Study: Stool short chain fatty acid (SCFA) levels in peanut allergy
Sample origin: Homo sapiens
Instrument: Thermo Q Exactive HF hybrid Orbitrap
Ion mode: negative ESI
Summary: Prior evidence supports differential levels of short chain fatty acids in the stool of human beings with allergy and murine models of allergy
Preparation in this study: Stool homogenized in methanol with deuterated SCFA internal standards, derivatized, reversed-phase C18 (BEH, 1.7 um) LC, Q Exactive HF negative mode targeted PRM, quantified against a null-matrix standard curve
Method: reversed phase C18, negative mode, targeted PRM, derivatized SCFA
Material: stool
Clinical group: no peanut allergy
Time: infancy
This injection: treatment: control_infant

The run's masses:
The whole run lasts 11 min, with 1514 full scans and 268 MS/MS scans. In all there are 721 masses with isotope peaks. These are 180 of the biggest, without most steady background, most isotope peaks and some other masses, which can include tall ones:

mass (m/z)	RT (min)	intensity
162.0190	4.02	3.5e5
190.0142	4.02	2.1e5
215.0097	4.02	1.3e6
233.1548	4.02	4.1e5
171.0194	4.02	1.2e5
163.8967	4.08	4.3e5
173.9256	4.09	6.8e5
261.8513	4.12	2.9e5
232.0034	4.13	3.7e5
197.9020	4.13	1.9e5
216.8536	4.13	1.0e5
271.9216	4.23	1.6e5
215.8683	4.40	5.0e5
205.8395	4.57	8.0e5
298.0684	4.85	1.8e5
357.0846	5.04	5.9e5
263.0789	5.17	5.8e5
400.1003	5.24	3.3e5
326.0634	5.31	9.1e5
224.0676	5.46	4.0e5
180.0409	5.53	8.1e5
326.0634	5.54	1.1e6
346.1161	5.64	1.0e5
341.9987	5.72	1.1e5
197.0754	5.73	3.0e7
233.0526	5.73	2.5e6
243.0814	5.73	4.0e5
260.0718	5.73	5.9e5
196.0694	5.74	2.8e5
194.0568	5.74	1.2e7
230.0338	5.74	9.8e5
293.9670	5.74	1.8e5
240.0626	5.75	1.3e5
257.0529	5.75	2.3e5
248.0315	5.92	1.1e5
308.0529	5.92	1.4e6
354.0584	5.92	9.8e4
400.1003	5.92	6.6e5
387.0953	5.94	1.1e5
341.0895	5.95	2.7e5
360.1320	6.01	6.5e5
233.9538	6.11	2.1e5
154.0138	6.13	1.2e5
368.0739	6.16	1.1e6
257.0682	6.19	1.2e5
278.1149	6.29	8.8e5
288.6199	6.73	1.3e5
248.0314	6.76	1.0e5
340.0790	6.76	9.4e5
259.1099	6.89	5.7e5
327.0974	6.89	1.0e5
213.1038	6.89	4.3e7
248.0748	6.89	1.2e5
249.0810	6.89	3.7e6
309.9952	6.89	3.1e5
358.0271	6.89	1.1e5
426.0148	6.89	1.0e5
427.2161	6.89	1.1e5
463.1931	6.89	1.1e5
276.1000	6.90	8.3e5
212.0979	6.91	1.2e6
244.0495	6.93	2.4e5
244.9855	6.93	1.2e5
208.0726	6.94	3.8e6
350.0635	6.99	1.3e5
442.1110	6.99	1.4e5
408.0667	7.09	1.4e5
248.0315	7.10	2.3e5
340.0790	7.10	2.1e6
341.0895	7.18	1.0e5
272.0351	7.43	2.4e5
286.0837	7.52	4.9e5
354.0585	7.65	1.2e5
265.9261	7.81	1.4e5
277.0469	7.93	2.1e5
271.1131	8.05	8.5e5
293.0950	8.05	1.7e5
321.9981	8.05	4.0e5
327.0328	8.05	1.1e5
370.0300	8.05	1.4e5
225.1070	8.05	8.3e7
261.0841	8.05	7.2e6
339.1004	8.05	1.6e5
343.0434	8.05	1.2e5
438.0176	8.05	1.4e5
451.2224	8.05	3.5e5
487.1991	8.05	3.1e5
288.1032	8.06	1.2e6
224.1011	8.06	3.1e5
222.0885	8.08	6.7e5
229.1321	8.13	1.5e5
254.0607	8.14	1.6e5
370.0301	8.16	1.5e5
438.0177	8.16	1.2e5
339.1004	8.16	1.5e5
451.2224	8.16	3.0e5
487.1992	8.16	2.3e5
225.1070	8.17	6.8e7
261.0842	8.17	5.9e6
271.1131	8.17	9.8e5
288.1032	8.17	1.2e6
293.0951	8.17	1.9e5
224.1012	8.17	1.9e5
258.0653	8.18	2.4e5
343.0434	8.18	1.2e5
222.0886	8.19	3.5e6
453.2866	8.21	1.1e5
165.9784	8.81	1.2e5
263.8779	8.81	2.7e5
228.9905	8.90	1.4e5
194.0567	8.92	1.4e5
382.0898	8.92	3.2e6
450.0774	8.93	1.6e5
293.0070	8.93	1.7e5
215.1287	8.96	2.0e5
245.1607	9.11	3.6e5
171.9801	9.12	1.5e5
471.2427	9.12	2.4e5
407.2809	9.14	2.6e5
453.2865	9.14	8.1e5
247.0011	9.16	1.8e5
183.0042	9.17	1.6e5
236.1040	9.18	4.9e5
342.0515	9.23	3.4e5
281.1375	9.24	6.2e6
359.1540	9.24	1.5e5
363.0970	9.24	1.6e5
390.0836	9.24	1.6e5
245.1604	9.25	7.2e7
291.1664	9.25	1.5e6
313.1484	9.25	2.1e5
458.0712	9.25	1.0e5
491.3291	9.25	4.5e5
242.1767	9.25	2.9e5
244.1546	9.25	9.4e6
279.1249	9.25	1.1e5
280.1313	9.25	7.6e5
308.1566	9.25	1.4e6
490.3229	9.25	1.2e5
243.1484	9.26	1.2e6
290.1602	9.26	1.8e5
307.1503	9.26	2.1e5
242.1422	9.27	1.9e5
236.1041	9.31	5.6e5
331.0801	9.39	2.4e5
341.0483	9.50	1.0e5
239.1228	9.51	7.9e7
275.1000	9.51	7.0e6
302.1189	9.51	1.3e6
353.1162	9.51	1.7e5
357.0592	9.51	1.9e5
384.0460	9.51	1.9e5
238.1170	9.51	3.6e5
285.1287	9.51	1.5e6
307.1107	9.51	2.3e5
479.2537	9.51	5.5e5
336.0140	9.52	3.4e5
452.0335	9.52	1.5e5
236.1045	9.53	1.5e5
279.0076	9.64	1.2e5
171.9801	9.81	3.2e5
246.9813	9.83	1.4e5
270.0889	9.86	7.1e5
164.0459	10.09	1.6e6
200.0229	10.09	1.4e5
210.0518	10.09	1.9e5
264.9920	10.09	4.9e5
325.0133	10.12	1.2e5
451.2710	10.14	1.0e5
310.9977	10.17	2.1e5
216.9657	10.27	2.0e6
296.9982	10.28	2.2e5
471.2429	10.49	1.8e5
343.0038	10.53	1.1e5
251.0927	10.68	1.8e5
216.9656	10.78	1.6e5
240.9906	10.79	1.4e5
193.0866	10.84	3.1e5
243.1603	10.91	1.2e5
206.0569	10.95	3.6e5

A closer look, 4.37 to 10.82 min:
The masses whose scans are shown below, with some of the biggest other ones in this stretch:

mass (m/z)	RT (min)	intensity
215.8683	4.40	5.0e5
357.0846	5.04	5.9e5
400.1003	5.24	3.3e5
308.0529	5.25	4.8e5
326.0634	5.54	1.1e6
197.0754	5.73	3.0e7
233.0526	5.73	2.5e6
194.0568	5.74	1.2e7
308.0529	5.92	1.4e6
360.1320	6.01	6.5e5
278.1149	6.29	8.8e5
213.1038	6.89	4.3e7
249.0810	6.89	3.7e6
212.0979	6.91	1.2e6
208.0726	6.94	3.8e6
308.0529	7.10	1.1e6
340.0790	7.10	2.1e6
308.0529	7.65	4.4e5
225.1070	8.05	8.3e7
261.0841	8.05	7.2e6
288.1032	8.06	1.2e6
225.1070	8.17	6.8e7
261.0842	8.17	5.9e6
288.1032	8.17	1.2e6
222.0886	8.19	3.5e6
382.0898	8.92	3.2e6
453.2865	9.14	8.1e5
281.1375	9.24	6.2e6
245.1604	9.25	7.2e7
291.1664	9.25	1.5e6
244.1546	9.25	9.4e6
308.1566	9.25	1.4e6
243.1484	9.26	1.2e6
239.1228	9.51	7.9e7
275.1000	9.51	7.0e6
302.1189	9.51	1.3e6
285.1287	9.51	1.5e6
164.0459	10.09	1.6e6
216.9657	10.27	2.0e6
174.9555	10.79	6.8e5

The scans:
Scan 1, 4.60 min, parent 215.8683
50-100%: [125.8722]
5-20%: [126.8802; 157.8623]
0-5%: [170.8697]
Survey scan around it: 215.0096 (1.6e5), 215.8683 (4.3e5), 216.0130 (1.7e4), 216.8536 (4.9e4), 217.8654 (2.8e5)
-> Reads as inorganic or metal-containing ion. (p = 0.80)

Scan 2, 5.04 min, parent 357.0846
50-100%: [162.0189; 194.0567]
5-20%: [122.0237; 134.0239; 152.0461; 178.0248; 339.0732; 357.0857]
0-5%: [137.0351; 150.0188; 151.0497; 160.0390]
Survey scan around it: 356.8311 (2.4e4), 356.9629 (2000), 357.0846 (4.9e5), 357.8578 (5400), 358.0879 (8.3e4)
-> Unassigned.

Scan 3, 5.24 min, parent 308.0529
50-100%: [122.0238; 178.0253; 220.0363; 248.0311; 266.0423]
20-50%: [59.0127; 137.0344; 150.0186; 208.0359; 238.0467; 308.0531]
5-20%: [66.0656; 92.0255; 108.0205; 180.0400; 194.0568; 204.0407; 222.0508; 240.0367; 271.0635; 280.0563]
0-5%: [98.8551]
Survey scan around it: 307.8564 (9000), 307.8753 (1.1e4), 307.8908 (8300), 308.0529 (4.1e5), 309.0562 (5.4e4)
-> Tentative composition C12H10N3O7-. (p = 0.51).
Peak assignments:
- 92.0255 C4H2N3-
- 108.0205 C4H2N3O-
- 122.0238 C6H4NO2- (C6H6N2O5 lost)
- 150.0186 C7H4NO3- (C5H6N2O4 lost)
- 178.0253 C7H4N3O3- (C5H6O4 lost)
- 180.0400 C7H6N3O3- (C5H4O4 lost)
- 194.0568 C8H8N3O3- (C4H2O4 lost)
- 204.0407 C9H6N3O3- (C3H4O4 lost)
- 208.0359 C8H6N3O4- (C4H4O3 lost)
- 220.0363 C9H6N3O4- (C3H4O3 lost)
- 222.0508 C9H8N3O4- (C3H2O3 lost)
- 238.0467 C9H8N3O5- (C3H2O2 lost)
- 248.0311 C10H6N3O5- (C2H4O2 lost)
- 280.0563 C11H10N3O6- (CO lost)
- 308.0531 C12H10N3O7- (precursor)

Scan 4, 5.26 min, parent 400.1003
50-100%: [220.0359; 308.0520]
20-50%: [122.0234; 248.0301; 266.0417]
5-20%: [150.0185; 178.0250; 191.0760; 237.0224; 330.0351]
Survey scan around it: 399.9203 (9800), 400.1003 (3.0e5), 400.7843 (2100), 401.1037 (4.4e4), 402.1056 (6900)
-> Mass differences fit C6H12O6 to 220.0359.

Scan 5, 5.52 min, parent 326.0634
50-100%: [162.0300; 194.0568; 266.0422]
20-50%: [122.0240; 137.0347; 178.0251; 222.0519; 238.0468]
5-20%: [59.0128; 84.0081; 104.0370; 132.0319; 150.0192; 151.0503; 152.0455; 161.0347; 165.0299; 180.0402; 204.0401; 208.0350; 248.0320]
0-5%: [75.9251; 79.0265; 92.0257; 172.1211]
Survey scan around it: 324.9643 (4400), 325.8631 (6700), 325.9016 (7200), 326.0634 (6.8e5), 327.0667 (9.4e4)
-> Mass differences fit C2H4O2 to 266.0422. Candidate ion formulas, none certain: C12H12N3O8-, score 0.13.

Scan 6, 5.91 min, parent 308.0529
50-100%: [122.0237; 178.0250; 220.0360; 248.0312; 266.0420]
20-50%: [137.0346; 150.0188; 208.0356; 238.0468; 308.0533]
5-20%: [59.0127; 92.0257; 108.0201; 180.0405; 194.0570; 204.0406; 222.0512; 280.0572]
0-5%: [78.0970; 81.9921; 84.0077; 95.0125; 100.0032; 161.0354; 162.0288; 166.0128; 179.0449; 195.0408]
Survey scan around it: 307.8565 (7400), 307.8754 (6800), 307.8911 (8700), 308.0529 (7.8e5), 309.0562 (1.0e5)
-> Tentative composition C12H10N3O7-. (p = 0.51).
Peak assignments:
- 59.0127 C2H3O2-
- 92.0257 C4H2N3-
- 108.0201 C4H2N3O-
- 122.0237 C6H4NO2- (C6H6N2O5 lost)
- 150.0188 C7H4NO3- (C5H6N2O4 lost)
- 178.0250 C7H4N3O3- (C5H6O4 lost)
- 180.0405 C7H6N3O3- (C5H4O4 lost)
- 194.0570 C8H8N3O3- (C4H2O4 lost)
- 204.0406 C9H6N3O3- (C3H4O4 lost)
- 208.0356 C8H6N3O4- (C4H4O3 lost)
- 220.0360 C9H6N3O4- (C3H4O3 lost)
- 222.0512 C9H8N3O4- (C3H2O3 lost)
- 238.0468 C9H8N3O5- (C3H2O2 lost)
- 248.0312 C10H6N3O5- (C2H4O2 lost)
- 280.0572 C11H10N3O6- (CO lost)
- 308.0533 C12H10N3O7- (precursor)

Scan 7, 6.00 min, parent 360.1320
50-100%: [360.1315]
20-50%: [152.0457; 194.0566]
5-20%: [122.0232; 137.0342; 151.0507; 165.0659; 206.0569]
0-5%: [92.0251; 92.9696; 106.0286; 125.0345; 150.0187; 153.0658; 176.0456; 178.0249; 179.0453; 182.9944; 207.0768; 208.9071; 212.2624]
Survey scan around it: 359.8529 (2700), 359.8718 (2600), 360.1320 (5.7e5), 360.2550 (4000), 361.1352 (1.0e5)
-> Unknown.

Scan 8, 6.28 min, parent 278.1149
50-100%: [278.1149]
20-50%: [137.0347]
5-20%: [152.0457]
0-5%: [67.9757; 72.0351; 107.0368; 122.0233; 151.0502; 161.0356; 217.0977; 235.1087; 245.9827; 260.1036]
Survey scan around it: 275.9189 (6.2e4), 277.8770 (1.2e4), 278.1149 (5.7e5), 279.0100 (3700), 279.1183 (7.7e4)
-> Candidate ion formulas, none certain: C13H16N3O4-, score 0.25.

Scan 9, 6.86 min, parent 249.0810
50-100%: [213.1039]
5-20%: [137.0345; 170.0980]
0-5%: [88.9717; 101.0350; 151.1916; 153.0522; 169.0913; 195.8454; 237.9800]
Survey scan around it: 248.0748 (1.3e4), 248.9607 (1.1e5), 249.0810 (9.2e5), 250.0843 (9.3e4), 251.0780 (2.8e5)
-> Mass differences fit HCl to 213.1039. Candidate ion formulas, none certain: C11H19ClO2P-, score 0.14.

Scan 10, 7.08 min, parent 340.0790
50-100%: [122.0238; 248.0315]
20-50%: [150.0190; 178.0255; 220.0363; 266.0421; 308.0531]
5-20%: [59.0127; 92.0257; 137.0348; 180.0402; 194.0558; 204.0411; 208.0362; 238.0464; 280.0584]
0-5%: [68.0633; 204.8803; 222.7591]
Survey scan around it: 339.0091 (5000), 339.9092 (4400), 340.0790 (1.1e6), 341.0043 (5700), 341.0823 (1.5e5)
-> Mass differences fit CH4O to 308.0531, C2H4O2 to 280.0584, C5H8O4 to 208.0362, C6H10O5 to 178.0255.

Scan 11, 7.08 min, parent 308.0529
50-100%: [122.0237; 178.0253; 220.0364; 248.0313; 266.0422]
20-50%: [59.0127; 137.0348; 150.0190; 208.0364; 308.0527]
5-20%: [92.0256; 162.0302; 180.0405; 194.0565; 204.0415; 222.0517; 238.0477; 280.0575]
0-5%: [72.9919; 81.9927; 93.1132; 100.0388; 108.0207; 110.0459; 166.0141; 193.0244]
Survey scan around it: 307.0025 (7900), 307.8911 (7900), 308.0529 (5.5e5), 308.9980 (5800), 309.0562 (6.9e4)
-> Tentative composition C12H10N3O7-. (p = 0.51).
Peak assignments:
- 92.0256 C4H2N3-
- 122.0237 C6H4NO2- (C6H6N2O5 lost)
- 150.0190 C7H4NO3- (C5H6N2O4 lost)
- 162.0302 C7H4N3O2- (C5H6O5 lost)
- 166.0141 C7H4NO4- (C5H6N2O3 lost)
- 178.0253 C7H4N3O3- (C5H6O4 lost)
- 180.0405 C7H6N3O3- (C5H4O4 lost)
- 194.0565 C8H8N3O3- (C4H2O4 lost)
- 204.0415 C9H6N3O3- (C3H4O4 lost)
- 208.0364 C8H6N3O4- (C4H4O3 lost)
- 220.0364 C9H6N3O4- (C3H4O3 lost)
- 222.0517 C9H8N3O4- (C3H2O3 lost)
- 238.0477 C11H10O6-•
- 308.0527 C12H10N3O7- (precursor)

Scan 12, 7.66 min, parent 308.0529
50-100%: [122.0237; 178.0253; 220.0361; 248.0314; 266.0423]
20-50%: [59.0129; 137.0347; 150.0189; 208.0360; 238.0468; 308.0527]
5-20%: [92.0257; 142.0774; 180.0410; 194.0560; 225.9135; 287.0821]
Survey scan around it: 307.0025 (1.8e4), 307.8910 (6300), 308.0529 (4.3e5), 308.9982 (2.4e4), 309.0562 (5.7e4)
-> Tentative composition C12H10N3O7-. (p = 0.51).
Peak assignments:
- 59.0129 C2H3O2-
- 92.0257 C4H2N3-
- 122.0237 C6H4NO2- (C6H6N2O5 lost)
- 150.0189 C7H4NO3- (C5H6N2O4 lost)
- 178.0253 C7H4N3O3- (C5H6O4 lost)
- 180.0410 C7H6N3O3- (C5H4O4 lost)
- 194.0560 C8H8N3O3- (C4H2O4 lost)
- 208.0360 C8H6N3O4- (C4H4O3 lost)
- 220.0361 C9H6N3O4- (C3H4O3 lost)
- 238.0468 C9H8N3O5- (C3H2O2 lost)
- 308.0527 C12H10N3O7- (precursor)

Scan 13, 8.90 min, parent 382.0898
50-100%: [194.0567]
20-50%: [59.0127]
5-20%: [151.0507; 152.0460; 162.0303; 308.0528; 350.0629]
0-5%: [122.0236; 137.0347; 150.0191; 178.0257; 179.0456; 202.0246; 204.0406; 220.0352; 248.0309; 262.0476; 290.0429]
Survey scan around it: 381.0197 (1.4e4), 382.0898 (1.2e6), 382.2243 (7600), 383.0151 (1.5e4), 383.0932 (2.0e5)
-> Candidate ion formulas, none certain: C16H20N3O4S2-, score 0.26.

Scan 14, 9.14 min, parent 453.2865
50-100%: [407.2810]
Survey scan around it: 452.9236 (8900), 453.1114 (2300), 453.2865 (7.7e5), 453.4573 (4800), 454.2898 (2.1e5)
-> The ion is C25H41O7-. A better scan would help confirm this.

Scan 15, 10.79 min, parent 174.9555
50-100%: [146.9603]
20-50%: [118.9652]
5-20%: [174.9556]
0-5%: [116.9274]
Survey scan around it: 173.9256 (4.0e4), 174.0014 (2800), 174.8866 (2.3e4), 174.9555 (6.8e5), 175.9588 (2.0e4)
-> Probably not a sample metabolite as such: calcium adduct ion, CaC3H3O6-. (p = 0.89)

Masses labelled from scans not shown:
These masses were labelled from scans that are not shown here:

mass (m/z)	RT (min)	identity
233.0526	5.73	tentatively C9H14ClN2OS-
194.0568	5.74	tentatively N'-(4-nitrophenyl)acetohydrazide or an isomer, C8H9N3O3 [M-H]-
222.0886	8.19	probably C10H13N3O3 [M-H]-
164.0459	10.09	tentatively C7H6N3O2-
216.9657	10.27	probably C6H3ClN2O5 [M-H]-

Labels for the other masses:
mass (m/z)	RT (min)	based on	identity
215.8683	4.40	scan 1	probably an inorganic or metal-containing ion
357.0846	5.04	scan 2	unknown
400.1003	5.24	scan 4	unknown
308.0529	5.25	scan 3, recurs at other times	tentatively C12H10N3O7- (perhaps background, or a peak's tail)
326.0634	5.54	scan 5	unknown
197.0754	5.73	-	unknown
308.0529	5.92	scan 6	tentatively C12H10N3O7-
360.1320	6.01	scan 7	unknown
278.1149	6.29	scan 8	unknown
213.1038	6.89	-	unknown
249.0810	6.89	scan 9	unknown
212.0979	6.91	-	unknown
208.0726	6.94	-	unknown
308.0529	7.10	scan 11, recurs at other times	tentatively C12H10N3O7- (perhaps background, or a peak's tail)
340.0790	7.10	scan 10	unknown
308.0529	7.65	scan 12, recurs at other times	tentatively C12H10N3O7- (perhaps background, or a peak's tail)
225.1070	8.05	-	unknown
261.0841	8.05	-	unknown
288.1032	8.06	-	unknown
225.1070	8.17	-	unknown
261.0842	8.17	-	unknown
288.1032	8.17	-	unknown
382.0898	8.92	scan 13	unknown
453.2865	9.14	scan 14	probably C25H41O7-
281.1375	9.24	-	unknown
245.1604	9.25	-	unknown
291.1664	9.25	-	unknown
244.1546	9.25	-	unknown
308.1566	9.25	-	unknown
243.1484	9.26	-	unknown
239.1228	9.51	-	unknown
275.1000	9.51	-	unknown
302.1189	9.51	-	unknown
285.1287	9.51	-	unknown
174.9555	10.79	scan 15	probably a calcium adduct ion